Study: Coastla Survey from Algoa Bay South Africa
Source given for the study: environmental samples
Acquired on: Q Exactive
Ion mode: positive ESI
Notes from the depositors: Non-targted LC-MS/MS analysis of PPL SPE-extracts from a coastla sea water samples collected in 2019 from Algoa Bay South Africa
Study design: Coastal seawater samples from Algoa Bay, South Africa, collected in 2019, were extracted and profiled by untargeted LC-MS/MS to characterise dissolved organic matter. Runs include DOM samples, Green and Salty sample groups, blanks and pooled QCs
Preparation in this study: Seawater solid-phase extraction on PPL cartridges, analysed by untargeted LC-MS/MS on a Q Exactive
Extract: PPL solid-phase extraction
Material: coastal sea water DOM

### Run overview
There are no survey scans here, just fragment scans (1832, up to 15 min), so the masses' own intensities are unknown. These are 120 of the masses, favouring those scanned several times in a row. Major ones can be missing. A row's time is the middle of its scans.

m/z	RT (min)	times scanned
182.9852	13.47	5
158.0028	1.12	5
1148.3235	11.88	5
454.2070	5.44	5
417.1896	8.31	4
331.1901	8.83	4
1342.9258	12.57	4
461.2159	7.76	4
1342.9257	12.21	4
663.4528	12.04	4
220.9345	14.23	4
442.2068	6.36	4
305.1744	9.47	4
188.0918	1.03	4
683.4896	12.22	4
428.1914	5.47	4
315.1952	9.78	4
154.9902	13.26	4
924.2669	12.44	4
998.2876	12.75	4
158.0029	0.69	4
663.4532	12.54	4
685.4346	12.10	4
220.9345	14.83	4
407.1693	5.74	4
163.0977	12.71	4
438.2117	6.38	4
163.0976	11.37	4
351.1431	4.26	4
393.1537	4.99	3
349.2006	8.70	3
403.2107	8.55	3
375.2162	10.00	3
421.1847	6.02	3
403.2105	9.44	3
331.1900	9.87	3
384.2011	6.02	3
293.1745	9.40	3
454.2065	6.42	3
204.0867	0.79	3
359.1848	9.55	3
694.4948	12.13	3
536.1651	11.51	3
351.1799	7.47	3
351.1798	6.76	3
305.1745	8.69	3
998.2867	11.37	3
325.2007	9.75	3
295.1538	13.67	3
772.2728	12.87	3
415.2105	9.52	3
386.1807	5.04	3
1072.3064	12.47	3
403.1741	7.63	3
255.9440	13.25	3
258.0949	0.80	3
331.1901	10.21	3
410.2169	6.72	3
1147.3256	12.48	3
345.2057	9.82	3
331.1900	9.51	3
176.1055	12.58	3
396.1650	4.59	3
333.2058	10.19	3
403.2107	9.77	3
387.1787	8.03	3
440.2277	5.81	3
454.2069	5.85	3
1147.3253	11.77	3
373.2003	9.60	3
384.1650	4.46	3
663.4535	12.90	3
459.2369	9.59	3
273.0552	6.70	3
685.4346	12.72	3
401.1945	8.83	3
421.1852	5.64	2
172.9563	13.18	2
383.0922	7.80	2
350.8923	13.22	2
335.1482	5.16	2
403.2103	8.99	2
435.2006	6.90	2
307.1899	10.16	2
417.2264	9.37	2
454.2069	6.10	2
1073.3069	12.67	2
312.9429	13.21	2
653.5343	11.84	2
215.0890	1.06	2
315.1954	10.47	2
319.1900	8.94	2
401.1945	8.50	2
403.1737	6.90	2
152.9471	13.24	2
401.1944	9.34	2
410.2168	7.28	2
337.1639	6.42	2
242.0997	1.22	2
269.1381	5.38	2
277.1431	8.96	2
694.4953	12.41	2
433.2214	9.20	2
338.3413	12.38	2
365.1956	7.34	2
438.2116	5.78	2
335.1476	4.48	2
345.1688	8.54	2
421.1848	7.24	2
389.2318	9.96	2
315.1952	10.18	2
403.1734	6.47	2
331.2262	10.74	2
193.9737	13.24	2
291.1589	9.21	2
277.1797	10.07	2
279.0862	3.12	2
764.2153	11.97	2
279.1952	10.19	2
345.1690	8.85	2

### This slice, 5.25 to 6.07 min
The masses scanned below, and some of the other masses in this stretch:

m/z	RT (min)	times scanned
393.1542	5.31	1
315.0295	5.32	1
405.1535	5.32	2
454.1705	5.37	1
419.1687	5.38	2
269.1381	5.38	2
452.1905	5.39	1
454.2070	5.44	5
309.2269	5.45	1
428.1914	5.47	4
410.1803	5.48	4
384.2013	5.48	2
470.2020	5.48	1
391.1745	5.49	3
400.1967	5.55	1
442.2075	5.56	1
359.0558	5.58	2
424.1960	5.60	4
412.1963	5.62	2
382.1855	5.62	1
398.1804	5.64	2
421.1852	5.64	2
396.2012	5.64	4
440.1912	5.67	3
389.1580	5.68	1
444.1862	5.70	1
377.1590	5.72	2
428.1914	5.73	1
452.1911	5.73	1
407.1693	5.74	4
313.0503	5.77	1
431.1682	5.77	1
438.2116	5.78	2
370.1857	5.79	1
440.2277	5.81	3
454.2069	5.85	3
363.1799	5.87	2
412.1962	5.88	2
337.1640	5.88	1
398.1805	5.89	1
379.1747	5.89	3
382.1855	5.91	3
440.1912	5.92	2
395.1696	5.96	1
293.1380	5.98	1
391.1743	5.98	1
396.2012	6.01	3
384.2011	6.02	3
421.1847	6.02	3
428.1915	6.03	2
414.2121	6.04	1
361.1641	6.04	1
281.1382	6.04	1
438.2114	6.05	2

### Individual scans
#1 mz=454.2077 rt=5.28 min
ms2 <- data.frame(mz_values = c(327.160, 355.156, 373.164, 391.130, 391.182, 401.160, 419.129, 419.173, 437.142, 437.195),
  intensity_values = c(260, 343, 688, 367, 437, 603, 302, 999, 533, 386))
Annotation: Ion C22H32NO9+, likely [M+NH4]+ of C22H28O9; structure open. Confidence 0.92. Likely class: Prenol lipids.
Peak assignments: 327.160 C20H23O4+; 355.156 C21H23O5+; 373.164 C21H25O6+; 401.160 C22H25O7+

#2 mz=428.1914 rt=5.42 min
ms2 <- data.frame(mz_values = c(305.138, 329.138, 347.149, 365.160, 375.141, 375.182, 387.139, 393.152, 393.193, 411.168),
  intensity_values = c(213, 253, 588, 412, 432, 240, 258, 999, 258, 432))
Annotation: Ion C20H30NO9+, likely [M+NH4]+ of C20H26O9; structure open. This scan alone may not settle the call. Confidence 0.93.
Peak assignments: 305.138 C17H21O5+; 329.138 C19H21O5+; 347.149 C19H23O6+; 365.160 C19H25O7+

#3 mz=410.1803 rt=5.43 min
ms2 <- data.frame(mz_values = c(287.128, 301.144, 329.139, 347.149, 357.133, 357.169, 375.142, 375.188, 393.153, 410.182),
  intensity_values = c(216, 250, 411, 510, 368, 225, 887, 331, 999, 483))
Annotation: Ion C20H28NO8+, likely [M+NH4]+ of C20H24O8; structure open. Confidence 0.93.
Peak assignments: 287.128 C17H19O4+; 301.144 C18H21O4+; 329.139 C19H21O5+; 347.149 C19H23O6+; 357.133 C20H21O6+; 410.182 precursor

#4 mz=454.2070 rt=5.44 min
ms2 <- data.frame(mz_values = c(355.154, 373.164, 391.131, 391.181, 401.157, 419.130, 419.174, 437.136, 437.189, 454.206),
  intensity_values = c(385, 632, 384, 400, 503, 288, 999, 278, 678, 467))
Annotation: Ion formula C22H32NO9+; adduct and structure open. This scan alone may not settle the call.

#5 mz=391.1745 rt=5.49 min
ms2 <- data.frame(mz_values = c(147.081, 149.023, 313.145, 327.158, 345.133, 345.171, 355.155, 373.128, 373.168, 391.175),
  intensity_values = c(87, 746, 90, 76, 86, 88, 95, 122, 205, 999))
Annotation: Ion C21H27O7+, likely [M+H]+ of C21H26O7; structure open. This scan alone may not settle the call. Confidence 0.75.
Ranked candidates for C21H26O7 [M+H]+: Salvinorin B, COC(=O)C1CC(O)C(=O)C2C1(C)CCC1C(=O)OC(c3ccoc3)CC12C (16%); something else (84%)
Peak assignments: 147.081 C10H11O+; 149.023 C8H5O3+; 313.145 C19H21O4+; 345.133 C19H21O6+; 345.171 C20H25O5+; 355.155 C21H23O5+; 391.175 precursor

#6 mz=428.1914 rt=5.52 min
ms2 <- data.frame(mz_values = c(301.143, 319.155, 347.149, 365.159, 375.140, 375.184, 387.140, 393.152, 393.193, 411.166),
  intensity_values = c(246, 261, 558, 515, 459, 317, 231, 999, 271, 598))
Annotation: Ion C20H30NO9+, likely [M+NH4]+ of C20H26O9; structure open. Confidence 0.94.
Peak assignments: 301.143 C18H21O4+; 319.155 C18H23O5+; 347.149 C19H23O6+; 365.159 C19H25O7+; 411.166 C20H27O9+

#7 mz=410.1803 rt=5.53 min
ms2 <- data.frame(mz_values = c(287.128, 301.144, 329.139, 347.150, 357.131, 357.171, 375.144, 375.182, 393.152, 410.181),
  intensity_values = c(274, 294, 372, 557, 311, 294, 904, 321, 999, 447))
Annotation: Ion C20H28NO8+, likely [M+NH4]+ of C20H24O8; structure open. Confidence 0.95.
Peak assignments: 287.128 C17H19O4+; 301.144 C18H21O4+; 329.139 C19H21O5+; 347.150 C19H23O6+; 375.144 C20H23O7+; 410.181 precursor

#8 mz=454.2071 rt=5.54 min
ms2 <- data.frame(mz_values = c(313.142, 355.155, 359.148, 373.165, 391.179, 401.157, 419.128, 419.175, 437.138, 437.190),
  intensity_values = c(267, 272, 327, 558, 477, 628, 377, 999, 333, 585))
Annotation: Ion C22H32NO9+, likely [M+NH4]+ of C22H28O9; structure open. This scan alone may not settle the call. Confidence 0.92.
Peak assignments: 355.155 C21H23O5+; 373.165 C21H25O6+

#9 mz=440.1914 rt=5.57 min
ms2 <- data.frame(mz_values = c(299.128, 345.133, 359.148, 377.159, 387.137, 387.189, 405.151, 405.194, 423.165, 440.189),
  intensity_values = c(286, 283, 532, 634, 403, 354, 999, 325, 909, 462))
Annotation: Ion formula C21H30NO9+; adduct and structure open. Confidence 1.00.
Peak assignments: 299.128 C18H19O4+; 345.133 C19H21O6+; 359.148 C20H23O6+; 377.159 C20H25O7+; 387.189 C18H29NO8+•; 423.165 C21H27O9+; 440.189 precursor

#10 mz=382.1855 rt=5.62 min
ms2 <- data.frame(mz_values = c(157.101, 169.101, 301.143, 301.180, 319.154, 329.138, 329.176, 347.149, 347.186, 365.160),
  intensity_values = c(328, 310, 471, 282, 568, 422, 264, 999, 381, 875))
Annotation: Ion C19H28NO7+, likely [M+NH4]+ of C19H24O7; structure open. Confidence 0.94.
Peak assignments: 157.101 C12H13+; 169.101 C13H13+; 301.143 C18H21O4+; 319.154 C18H23O5+; 329.138 C19H21O5+; 347.149 C19H23O6+; 365.160 C19H25O7+

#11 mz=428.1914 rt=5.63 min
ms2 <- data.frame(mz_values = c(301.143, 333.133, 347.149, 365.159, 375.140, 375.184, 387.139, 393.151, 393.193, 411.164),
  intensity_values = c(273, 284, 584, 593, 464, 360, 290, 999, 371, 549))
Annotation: Ion C20H30NO9+, likely [M+NH4]+ of C20H26O9; structure open. Confidence 0.97.
Peak assignments: 301.143 C18H21O4+; 333.133 C18H21O6+; 347.149 C19H23O6+; 365.159 C19H25O7+; 411.164 C20H27O9+

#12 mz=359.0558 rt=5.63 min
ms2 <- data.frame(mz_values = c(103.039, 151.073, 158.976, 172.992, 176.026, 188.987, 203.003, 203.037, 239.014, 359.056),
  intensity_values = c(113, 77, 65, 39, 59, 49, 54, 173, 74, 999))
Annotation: Ion C15H17Cl2N2O4+, likely [M+H]+ of C15H16Cl2N2O4; structure open. Confidence 0.87.
Peak assignments: 103.039 C4H7O3+; 158.976 C7H5Cl2+; 172.992 C8H7Cl2+; 176.026 C10H7ClN+; 188.987 C8H7Cl2O+; 203.003 C9H9Cl2O+; 203.037 C11H8ClN2+; 239.014 C11H9Cl2N2+; 359.056 precursor

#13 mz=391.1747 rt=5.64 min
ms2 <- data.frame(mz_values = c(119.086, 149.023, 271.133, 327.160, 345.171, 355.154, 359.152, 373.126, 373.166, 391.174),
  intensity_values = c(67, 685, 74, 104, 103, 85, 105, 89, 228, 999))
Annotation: Ion formula C21H27O7+; adduct and structure open. Confidence 1.00.
Peak assignments: 119.086 C9H11+; 149.023 C8H5O3+; 271.133 C17H19O3+; 327.160 C20H23O4+; 345.171 C20H25O5+; 355.154 C21H23O5+; 373.166 C21H25O6+; 391.174 precursor

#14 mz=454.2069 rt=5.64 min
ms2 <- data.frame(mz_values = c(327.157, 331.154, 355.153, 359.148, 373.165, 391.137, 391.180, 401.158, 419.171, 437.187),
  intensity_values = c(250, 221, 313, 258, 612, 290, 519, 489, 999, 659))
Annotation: Ion C22H32NO9+, likely [M+NH4]+ of C22H28O9; structure open. This scan alone may not settle the call. Confidence 0.92.
Peak assignments: 331.154 C19H23O5+; 359.148 C20H23O6+; 373.165 C21H25O6+; 419.171 C22H27O8+

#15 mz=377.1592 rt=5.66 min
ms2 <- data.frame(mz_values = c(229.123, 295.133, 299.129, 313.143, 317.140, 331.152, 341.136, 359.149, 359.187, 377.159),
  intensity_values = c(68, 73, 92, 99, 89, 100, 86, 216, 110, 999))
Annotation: Ion formula C20H25O7+; adduct and structure open. Confidence 1.00.
Peak assignments: 229.123 C15H17O2+; 295.133 C19H19O3+; 299.129 C18H19O4+; 313.143 C19H21O4+; 317.140 C18H21O5+; 359.149 C20H23O6+; 377.159 precursor

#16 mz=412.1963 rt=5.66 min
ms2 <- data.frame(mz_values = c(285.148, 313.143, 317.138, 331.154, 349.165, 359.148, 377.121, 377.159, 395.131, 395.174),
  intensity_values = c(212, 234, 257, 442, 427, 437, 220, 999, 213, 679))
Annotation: Ion C20H30NO8+, likely [M+NH4]+ of C20H26O8; structure open. Confidence 0.96.
Peak assignments: 285.148 C18H21O3+; 313.143 C19H21O4+; 317.138 C18H21O5+; 331.154 C19H23O5+; 349.165 C19H25O6+; 359.148 C20H23O6+; 377.159 C20H25O7+

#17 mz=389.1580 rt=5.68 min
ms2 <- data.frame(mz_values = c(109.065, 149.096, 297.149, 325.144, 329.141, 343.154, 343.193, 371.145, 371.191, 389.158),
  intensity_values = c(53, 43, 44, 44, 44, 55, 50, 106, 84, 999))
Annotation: Tentative composition C19H26NaO7+. Another ion of the same compound would help confirm this. Confidence 0.69.
Peak assignments: 109.065 C7H9O+; 149.096 C10H13O+; 297.149 C19H21O3+; 389.158 precursor

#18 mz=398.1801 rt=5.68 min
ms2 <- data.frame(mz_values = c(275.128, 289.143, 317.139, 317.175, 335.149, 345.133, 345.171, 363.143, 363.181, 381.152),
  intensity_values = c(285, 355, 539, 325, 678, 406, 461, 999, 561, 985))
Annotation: Ion C19H28NO8+, likely [M+NH4]+ of C19H24O8; structure open. Confidence 0.97.
Peak assignments: 275.128 C16H19O4+; 289.143 C17H21O4+; 317.139 C18H21O5+; 335.149 C18H23O6+; 345.133 C19H21O6+; 363.143 C19H23O7+

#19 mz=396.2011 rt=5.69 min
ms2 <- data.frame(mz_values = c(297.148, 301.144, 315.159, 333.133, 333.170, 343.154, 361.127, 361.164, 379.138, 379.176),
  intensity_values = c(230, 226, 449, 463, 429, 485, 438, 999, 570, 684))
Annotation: Ion C20H30NO7+, likely [M+NH4]+ of C20H26O7; structure open. Confidence 0.96.
Peak assignments: 297.148 C19H21O3+; 301.144 C18H21O4+; 315.159 C19H23O4+; 333.133 C18H21O6+; 333.170 C19H25O5+; 343.154 C20H23O5+; 361.164 C20H25O6+; 379.176 C20H27O7+

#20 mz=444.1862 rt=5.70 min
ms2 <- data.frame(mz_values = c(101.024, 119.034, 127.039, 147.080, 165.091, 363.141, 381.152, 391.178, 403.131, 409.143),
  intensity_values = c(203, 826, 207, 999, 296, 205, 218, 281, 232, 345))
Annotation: Tentative composition C20H30NO10+. Confidence 0.55.
Peak assignments: 101.024 C4H5O3+; 119.034 C4H7O4+; 127.039 C6H7O3+; 147.080 C10H11O+; 165.091 C10H13O2+

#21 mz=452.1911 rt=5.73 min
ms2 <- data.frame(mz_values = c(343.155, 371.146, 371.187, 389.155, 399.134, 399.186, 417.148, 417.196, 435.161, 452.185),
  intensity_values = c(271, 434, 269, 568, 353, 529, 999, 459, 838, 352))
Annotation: Tentative composition C22H30NO9+. Another ion of the same compound would help confirm this.

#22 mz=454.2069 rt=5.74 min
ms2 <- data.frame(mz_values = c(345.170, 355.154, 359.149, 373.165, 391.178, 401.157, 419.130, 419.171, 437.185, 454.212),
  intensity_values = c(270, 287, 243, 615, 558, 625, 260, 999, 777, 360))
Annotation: Ion C22H32NO9+, likely [M+NH4]+ of C22H28O9; structure open. Confidence 0.96. Likely class: Prenol lipids.
Peak assignments: 345.170 C20H25O5+; 355.154 C21H23O5+; 359.149 C20H23O6+; 373.165 C21H25O6+; 419.171 C22H27O8+; 454.212 precursor

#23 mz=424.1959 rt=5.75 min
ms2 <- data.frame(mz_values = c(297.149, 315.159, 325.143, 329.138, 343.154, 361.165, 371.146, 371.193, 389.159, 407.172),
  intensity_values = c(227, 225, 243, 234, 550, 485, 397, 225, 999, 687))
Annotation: Ion C21H30NO8+, likely [M+NH4]+ of C21H26O8; structure open. Confidence 0.94.
Peak assignments: 297.149 C19H21O3+; 315.159 C19H23O4+; 325.143 C20H21O4+; 329.138 C19H21O5+; 343.154 C20H23O5+; 361.165 C20H25O6+; 389.159 C21H25O7+; 407.172 C21H27O8+

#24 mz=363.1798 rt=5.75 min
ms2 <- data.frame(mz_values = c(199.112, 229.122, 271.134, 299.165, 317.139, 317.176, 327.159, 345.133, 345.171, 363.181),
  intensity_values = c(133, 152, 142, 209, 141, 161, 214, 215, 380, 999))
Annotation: Ion C20H27O6+, likely [M+H]+ of C20H26O6; structure open. Confidence 0.86.
Peak assignments: 199.112 C14H15O+; 229.122 C15H17O2+; 271.134 C17H19O3+; 299.165 C19H23O3+; 317.139 C18H21O5+; 317.176 C19H25O4+; 327.159 C20H23O4+; 345.171 C20H25O5+; 363.181 precursor

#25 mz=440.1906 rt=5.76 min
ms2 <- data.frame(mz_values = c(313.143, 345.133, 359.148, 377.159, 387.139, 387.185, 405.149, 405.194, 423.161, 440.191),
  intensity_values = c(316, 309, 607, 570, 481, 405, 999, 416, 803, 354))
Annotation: Ion C21H30NO9+, likely [M+NH4]+ of C21H26O9; structure open. Confidence 0.95.
Peak assignments: 313.143 C19H21O4+; 345.133 C19H21O6+; 359.148 C20H23O6+; 377.159 C20H25O7+; 440.191 precursor

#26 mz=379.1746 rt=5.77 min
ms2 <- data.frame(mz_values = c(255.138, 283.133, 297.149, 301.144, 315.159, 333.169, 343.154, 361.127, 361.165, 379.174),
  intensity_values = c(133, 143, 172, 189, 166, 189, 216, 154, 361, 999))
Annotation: Ion formula C20H27O7+; adduct and structure open. Confidence 1.00. Likely class: Prenol lipids.
Peak assignments: 255.138 C17H19O2+; 283.133 C18H19O3+; 297.149 C19H21O3+; 301.144 C18H21O4+; 315.159 C19H23O4+; 333.169 C19H25O5+; 343.154 C20H23O5+; 361.165 C20H25O6+; 379.174 precursor

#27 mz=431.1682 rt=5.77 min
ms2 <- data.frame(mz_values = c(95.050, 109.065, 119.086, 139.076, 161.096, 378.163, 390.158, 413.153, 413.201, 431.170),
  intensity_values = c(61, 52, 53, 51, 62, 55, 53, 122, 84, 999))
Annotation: Tentative composition C21H28NaO8+. Another ion of the same compound would help confirm this. Confidence 0.79.
Peak assignments: 95.050 C6H7O+; 109.065 C7H9O+; 119.086 C9H11+; 139.076 C8H11O2+; 161.096 C11H13O+; 431.170 precursor

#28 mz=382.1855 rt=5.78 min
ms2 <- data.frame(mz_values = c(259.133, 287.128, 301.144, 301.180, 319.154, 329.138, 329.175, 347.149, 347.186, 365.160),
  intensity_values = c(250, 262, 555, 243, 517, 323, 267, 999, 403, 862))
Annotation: Ion C19H28NO7+, likely [M+NH4]+ of C19H24O7; structure open. Confidence 0.96.
Peak assignments: 259.133 C16H19O3+; 287.128 C17H19O4+; 301.144 C18H21O4+; 319.154 C18H23O5+; 329.138 C19H21O5+; 347.149 C19H23O6+; 365.160 C19H25O7+

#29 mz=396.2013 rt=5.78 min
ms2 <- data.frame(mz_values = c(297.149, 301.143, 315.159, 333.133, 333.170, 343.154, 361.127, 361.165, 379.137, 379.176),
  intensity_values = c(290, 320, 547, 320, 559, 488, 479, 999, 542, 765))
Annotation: Ion C20H30NO7+, likely [M+NH4]+ of C20H26O7; structure open. Confidence 0.97.
Peak assignments: 297.149 C19H21O3+; 301.143 C18H21O4+; 315.159 C19H23O4+; 333.133 C18H21O6+; 333.170 C19H25O5+; 343.154 C20H23O5+; 361.165 C20H25O6+; 379.176 C20H27O7+

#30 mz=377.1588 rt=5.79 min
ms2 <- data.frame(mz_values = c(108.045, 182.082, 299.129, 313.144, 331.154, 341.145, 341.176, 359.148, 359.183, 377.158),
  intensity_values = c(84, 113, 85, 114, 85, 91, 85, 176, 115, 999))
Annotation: Ion C20H25O7+, likely [M+H]+ of C20H24O7; structure open. Confidence 0.76.
Peak assignments: 299.129 C18H19O4+; 313.144 C19H21O4+; 331.154 C19H23O5+; 359.148 C20H23O6+; 377.158 precursor

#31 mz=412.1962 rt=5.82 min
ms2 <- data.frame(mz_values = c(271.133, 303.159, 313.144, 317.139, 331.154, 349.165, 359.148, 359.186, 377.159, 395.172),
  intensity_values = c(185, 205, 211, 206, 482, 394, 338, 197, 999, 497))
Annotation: Ion C20H30NO8+, likely [M+NH4]+ of C20H26O8; structure open. Confidence 0.96.
Peak assignments: 271.133 C17H19O3+; 303.159 C18H23O4+; 313.144 C19H21O4+; 317.139 C18H21O5+; 331.154 C19H23O5+; 349.165 C19H25O6+; 377.159 C20H25O7+; 395.172 C20H27O8+

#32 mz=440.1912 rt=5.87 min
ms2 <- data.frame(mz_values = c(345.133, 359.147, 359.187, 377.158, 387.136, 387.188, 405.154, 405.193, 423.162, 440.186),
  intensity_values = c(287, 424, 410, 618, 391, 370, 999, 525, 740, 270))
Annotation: Ion C21H30NO9+, likely [M+NH4]+ of C21H26O9; structure open. Confidence 0.94.
Peak assignments: 345.133 C19H21O6+; 405.154 C21H25O8+

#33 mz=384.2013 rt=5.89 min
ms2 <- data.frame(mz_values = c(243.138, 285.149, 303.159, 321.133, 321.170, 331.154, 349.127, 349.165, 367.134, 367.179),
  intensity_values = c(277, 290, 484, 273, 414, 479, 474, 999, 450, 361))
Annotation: Ion C19H30NO7+, likely [M+NH4]+ of C19H26O7; structure open. Confidence 0.94.
Peak assignments: 243.138 C16H19O2+; 285.149 C18H21O3+; 303.159 C18H23O4+; 321.133 C17H21O6+; 321.170 C18H25O5+; 331.154 C19H23O5+; 349.165 C19H25O6+

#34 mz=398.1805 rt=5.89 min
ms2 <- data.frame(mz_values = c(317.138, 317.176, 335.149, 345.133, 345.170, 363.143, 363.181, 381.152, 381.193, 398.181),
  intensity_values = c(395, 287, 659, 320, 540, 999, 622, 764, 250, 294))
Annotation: Ion C19H28NO8+, likely [M+NH4]+ of C19H24O8; structure open. Confidence 0.95.
Peak assignments: 317.138 C18H21O5+; 335.149 C18H23O6+; 345.133 C19H21O6+; 363.143 C19H23O7+; 398.181 precursor

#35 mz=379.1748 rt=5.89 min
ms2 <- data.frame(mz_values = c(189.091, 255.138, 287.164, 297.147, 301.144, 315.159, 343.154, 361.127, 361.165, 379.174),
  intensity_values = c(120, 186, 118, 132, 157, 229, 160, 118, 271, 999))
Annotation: Ion formula C20H27O7+; adduct and structure open. Confidence 1.00.
Peak assignments: 189.091 C12H13O2+; 255.138 C17H19O2+; 287.164 C18H23O3+; 301.144 C18H21O4+; 315.159 C19H23O4+; 343.154 C20H23O5+; 361.165 C20H25O6+; 379.174 precursor

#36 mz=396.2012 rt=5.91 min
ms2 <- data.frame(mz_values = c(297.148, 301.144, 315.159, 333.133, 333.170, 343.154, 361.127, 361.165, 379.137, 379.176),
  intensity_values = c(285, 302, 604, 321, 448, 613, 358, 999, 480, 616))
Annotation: Ion C20H30NO7+, likely [M+NH4]+ of C20H26O7; structure open. Confidence 0.96.
Peak assignments: 297.148 C19H21O3+; 301.144 C18H21O4+; 315.159 C19H23O4+; 333.133 C18H21O6+; 333.170 C19H25O5+; 343.154 C20H23O5+; 361.165 C20H25O6+; 379.176 C20H27O7+

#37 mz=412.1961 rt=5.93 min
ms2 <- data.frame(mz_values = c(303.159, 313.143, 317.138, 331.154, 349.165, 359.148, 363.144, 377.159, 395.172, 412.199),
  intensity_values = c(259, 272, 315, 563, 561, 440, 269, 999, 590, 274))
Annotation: Ion C20H30NO8+, likely [M+NH4]+ of C20H26O8; structure open. Confidence 0.96.
Peak assignments: 303.159 C18H23O4+; 313.143 C19H21O4+; 317.138 C18H21O5+; 331.154 C19H23O5+; 349.165 C19H25O6+; 359.148 C20H23O6+; 363.144 C19H23O7+; 377.159 C20H25O7+; 395.172 C20H27O8+; 412.199 precursor

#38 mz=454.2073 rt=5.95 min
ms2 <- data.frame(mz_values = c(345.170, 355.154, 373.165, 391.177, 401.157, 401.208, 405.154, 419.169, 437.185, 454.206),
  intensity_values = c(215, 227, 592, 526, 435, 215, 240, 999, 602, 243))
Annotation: Ion C22H32NO9+, likely [M+NH4]+ of C22H28O9; structure open. Confidence 0.94.
Peak assignments: 345.170 C20H25O5+; 355.154 C21H23O5+; 373.165 C21H25O6+; 391.177 C21H27O7+; 405.154 C21H25O8+; 419.169 C22H27O8+; 454.206 precursor

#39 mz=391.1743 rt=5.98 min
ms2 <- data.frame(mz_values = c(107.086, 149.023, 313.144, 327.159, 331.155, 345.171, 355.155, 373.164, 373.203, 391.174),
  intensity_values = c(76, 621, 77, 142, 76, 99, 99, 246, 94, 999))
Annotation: Ion formula C21H27O7+; adduct and structure open. Confidence 0.99.
Peak assignments: 107.086 C8H11+; 149.023 C8H5O3+; 313.144 C19H21O4+; 327.159 C20H23O4+; 331.155 C19H23O5+; 345.171 C20H25O5+; 355.155 C21H23O5+; 373.164 C21H25O6+; 391.174 precursor

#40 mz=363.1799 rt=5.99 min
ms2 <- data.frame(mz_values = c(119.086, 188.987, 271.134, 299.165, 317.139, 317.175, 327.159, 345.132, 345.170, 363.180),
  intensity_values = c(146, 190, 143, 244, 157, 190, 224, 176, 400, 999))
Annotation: Ion C20H27O6+, likely [M+H]+ of C20H26O6; structure open. Confidence 0.94.
Peak assignments: 119.086 C9H11+; 271.134 C17H19O3+; 299.165 C19H23O3+; 317.139 C18H21O5+; 317.175 C19H25O4+; 327.159 C20H23O4+; 345.170 C20H25O5+; 363.180 precursor

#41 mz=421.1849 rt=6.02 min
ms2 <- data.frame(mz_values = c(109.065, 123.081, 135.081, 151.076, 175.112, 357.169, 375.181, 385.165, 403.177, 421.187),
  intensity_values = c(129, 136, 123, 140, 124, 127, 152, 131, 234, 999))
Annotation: Ion C22H29O8+, likely [M+H]+ of C22H28O8; structure open. Confidence 0.92.
Ranked candidates for C22H28O8 [M+H]+: COC1=C(OC)C(=O)C2(C)C(C1)CC1OC(=O)CC3C(CO)=C(OC)C(=O)C2C13C (40%); something else (60%)
Peak assignments: 109.065 C7H9O+; 123.081 C8H11O+; 151.076 C9H11O2+; 175.112 C12H15O+; 357.169 C21H25O5+; 375.181 C21H27O6+; 385.165 C22H25O6+; 403.177 C22H27O7+; 421.187 precursor

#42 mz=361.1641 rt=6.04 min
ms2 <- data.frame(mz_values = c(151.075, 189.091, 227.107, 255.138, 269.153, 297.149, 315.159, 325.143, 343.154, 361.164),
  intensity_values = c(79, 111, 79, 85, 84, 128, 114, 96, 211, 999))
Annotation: Ion formula C20H25O6+; adduct and structure open. Confidence 1.00.
Peak assignments: 151.075 C9H11O2+; 189.091 C12H13O2+; 227.107 C15H15O2+; 255.138 C17H19O2+; 269.153 C18H21O2+; 297.149 C19H21O3+; 315.159 C19H23O4+; 325.143 C20H21O4+; 343.154 C20H23O5+; 361.164 precursor

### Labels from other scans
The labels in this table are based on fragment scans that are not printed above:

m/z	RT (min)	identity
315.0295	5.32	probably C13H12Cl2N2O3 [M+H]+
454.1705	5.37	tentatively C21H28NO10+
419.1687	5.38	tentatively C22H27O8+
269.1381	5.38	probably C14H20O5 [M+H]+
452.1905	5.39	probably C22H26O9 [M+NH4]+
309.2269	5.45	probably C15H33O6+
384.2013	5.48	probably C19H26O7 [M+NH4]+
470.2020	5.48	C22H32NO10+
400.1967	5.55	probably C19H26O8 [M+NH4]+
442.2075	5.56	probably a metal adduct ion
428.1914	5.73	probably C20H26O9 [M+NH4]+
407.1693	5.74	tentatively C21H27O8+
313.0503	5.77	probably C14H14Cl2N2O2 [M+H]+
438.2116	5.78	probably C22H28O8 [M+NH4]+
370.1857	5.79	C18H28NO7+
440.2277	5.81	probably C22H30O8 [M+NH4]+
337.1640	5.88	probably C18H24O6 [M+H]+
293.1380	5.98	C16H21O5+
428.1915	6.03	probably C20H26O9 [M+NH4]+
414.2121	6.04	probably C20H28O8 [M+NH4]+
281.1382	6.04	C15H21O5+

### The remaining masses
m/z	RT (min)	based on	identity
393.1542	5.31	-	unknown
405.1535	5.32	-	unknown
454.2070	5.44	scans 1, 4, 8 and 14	probably C22H28O9 [M+NH4]+
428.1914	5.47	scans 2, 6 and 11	probably C20H26O9 [M+NH4]+
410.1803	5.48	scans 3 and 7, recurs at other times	probably C20H24O8 [M+NH4]+ (perhaps background, or a peak's tail)
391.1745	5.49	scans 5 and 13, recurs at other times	probably C21H26O7 [M+H]+ (perhaps background, or a peak's tail)
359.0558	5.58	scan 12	probably C15H16Cl2N2O4 [M+H]+
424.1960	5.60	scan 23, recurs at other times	probably C21H26O8 [M+NH4]+ (perhaps background, or a peak's tail)
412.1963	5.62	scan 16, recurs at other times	probably C20H26O8 [M+NH4]+ (perhaps background, or a peak's tail)
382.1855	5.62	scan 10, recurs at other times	probably C19H24O7 [M+NH4]+ (perhaps background, or a peak's tail)
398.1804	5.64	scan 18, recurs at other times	probably C19H24O8 [M+NH4]+ (perhaps background, or a peak's tail)
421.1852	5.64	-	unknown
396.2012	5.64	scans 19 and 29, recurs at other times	probably C20H26O7 [M+NH4]+ (perhaps background, or a peak's tail)
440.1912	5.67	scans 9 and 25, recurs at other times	probably C21H26O9 [M+NH4]+ (perhaps background, or a peak's tail)
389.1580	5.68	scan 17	tentatively C19H26NaO7+
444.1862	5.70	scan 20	tentatively C20H30NO10+
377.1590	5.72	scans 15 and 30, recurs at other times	probably C20H24O7 [M+H]+ (perhaps background, or a peak's tail)
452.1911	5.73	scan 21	tentatively C22H30NO9+
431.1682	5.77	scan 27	tentatively C21H28NaO8+
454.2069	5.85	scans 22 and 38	probably C22H28O9 [M+NH4]+
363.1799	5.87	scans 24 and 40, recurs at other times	probably C20H26O6 [M+H]+ (perhaps background, or a peak's tail)
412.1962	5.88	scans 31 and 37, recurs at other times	probably C20H26O8 [M+NH4]+ (perhaps background, or a peak's tail)
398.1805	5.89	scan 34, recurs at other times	probably C19H24O8 [M+NH4]+ (perhaps background, or a peak's tail)
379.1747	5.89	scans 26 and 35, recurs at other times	C20H27O7+ (perhaps background, or a peak's tail)
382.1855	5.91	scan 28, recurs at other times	probably C19H24O7 [M+NH4]+ (perhaps background, or a peak's tail)
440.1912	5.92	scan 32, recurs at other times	probably C21H26O9 [M+NH4]+ (perhaps background, or a peak's tail)
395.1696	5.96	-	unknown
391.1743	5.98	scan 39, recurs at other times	C21H27O7+ (perhaps background, or a peak's tail)
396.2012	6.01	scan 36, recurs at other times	probably C20H26O7 [M+NH4]+ (perhaps background, or a peak's tail)
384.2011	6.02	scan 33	probably C19H26O7 [M+NH4]+
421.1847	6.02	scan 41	probably C22H28O8 [M+H]+
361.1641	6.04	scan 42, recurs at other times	C20H25O6+ (perhaps background, or a peak's tail)
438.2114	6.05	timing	probably [M+NH4]+ of the molecule that gives 421.1847 (C22H28O8)

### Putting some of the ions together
- At 6.02 min, 2 masses probably come from one molecule, C22H28O8: 421.1847 [M+H]+ and 438.2114 [M+NH4]+.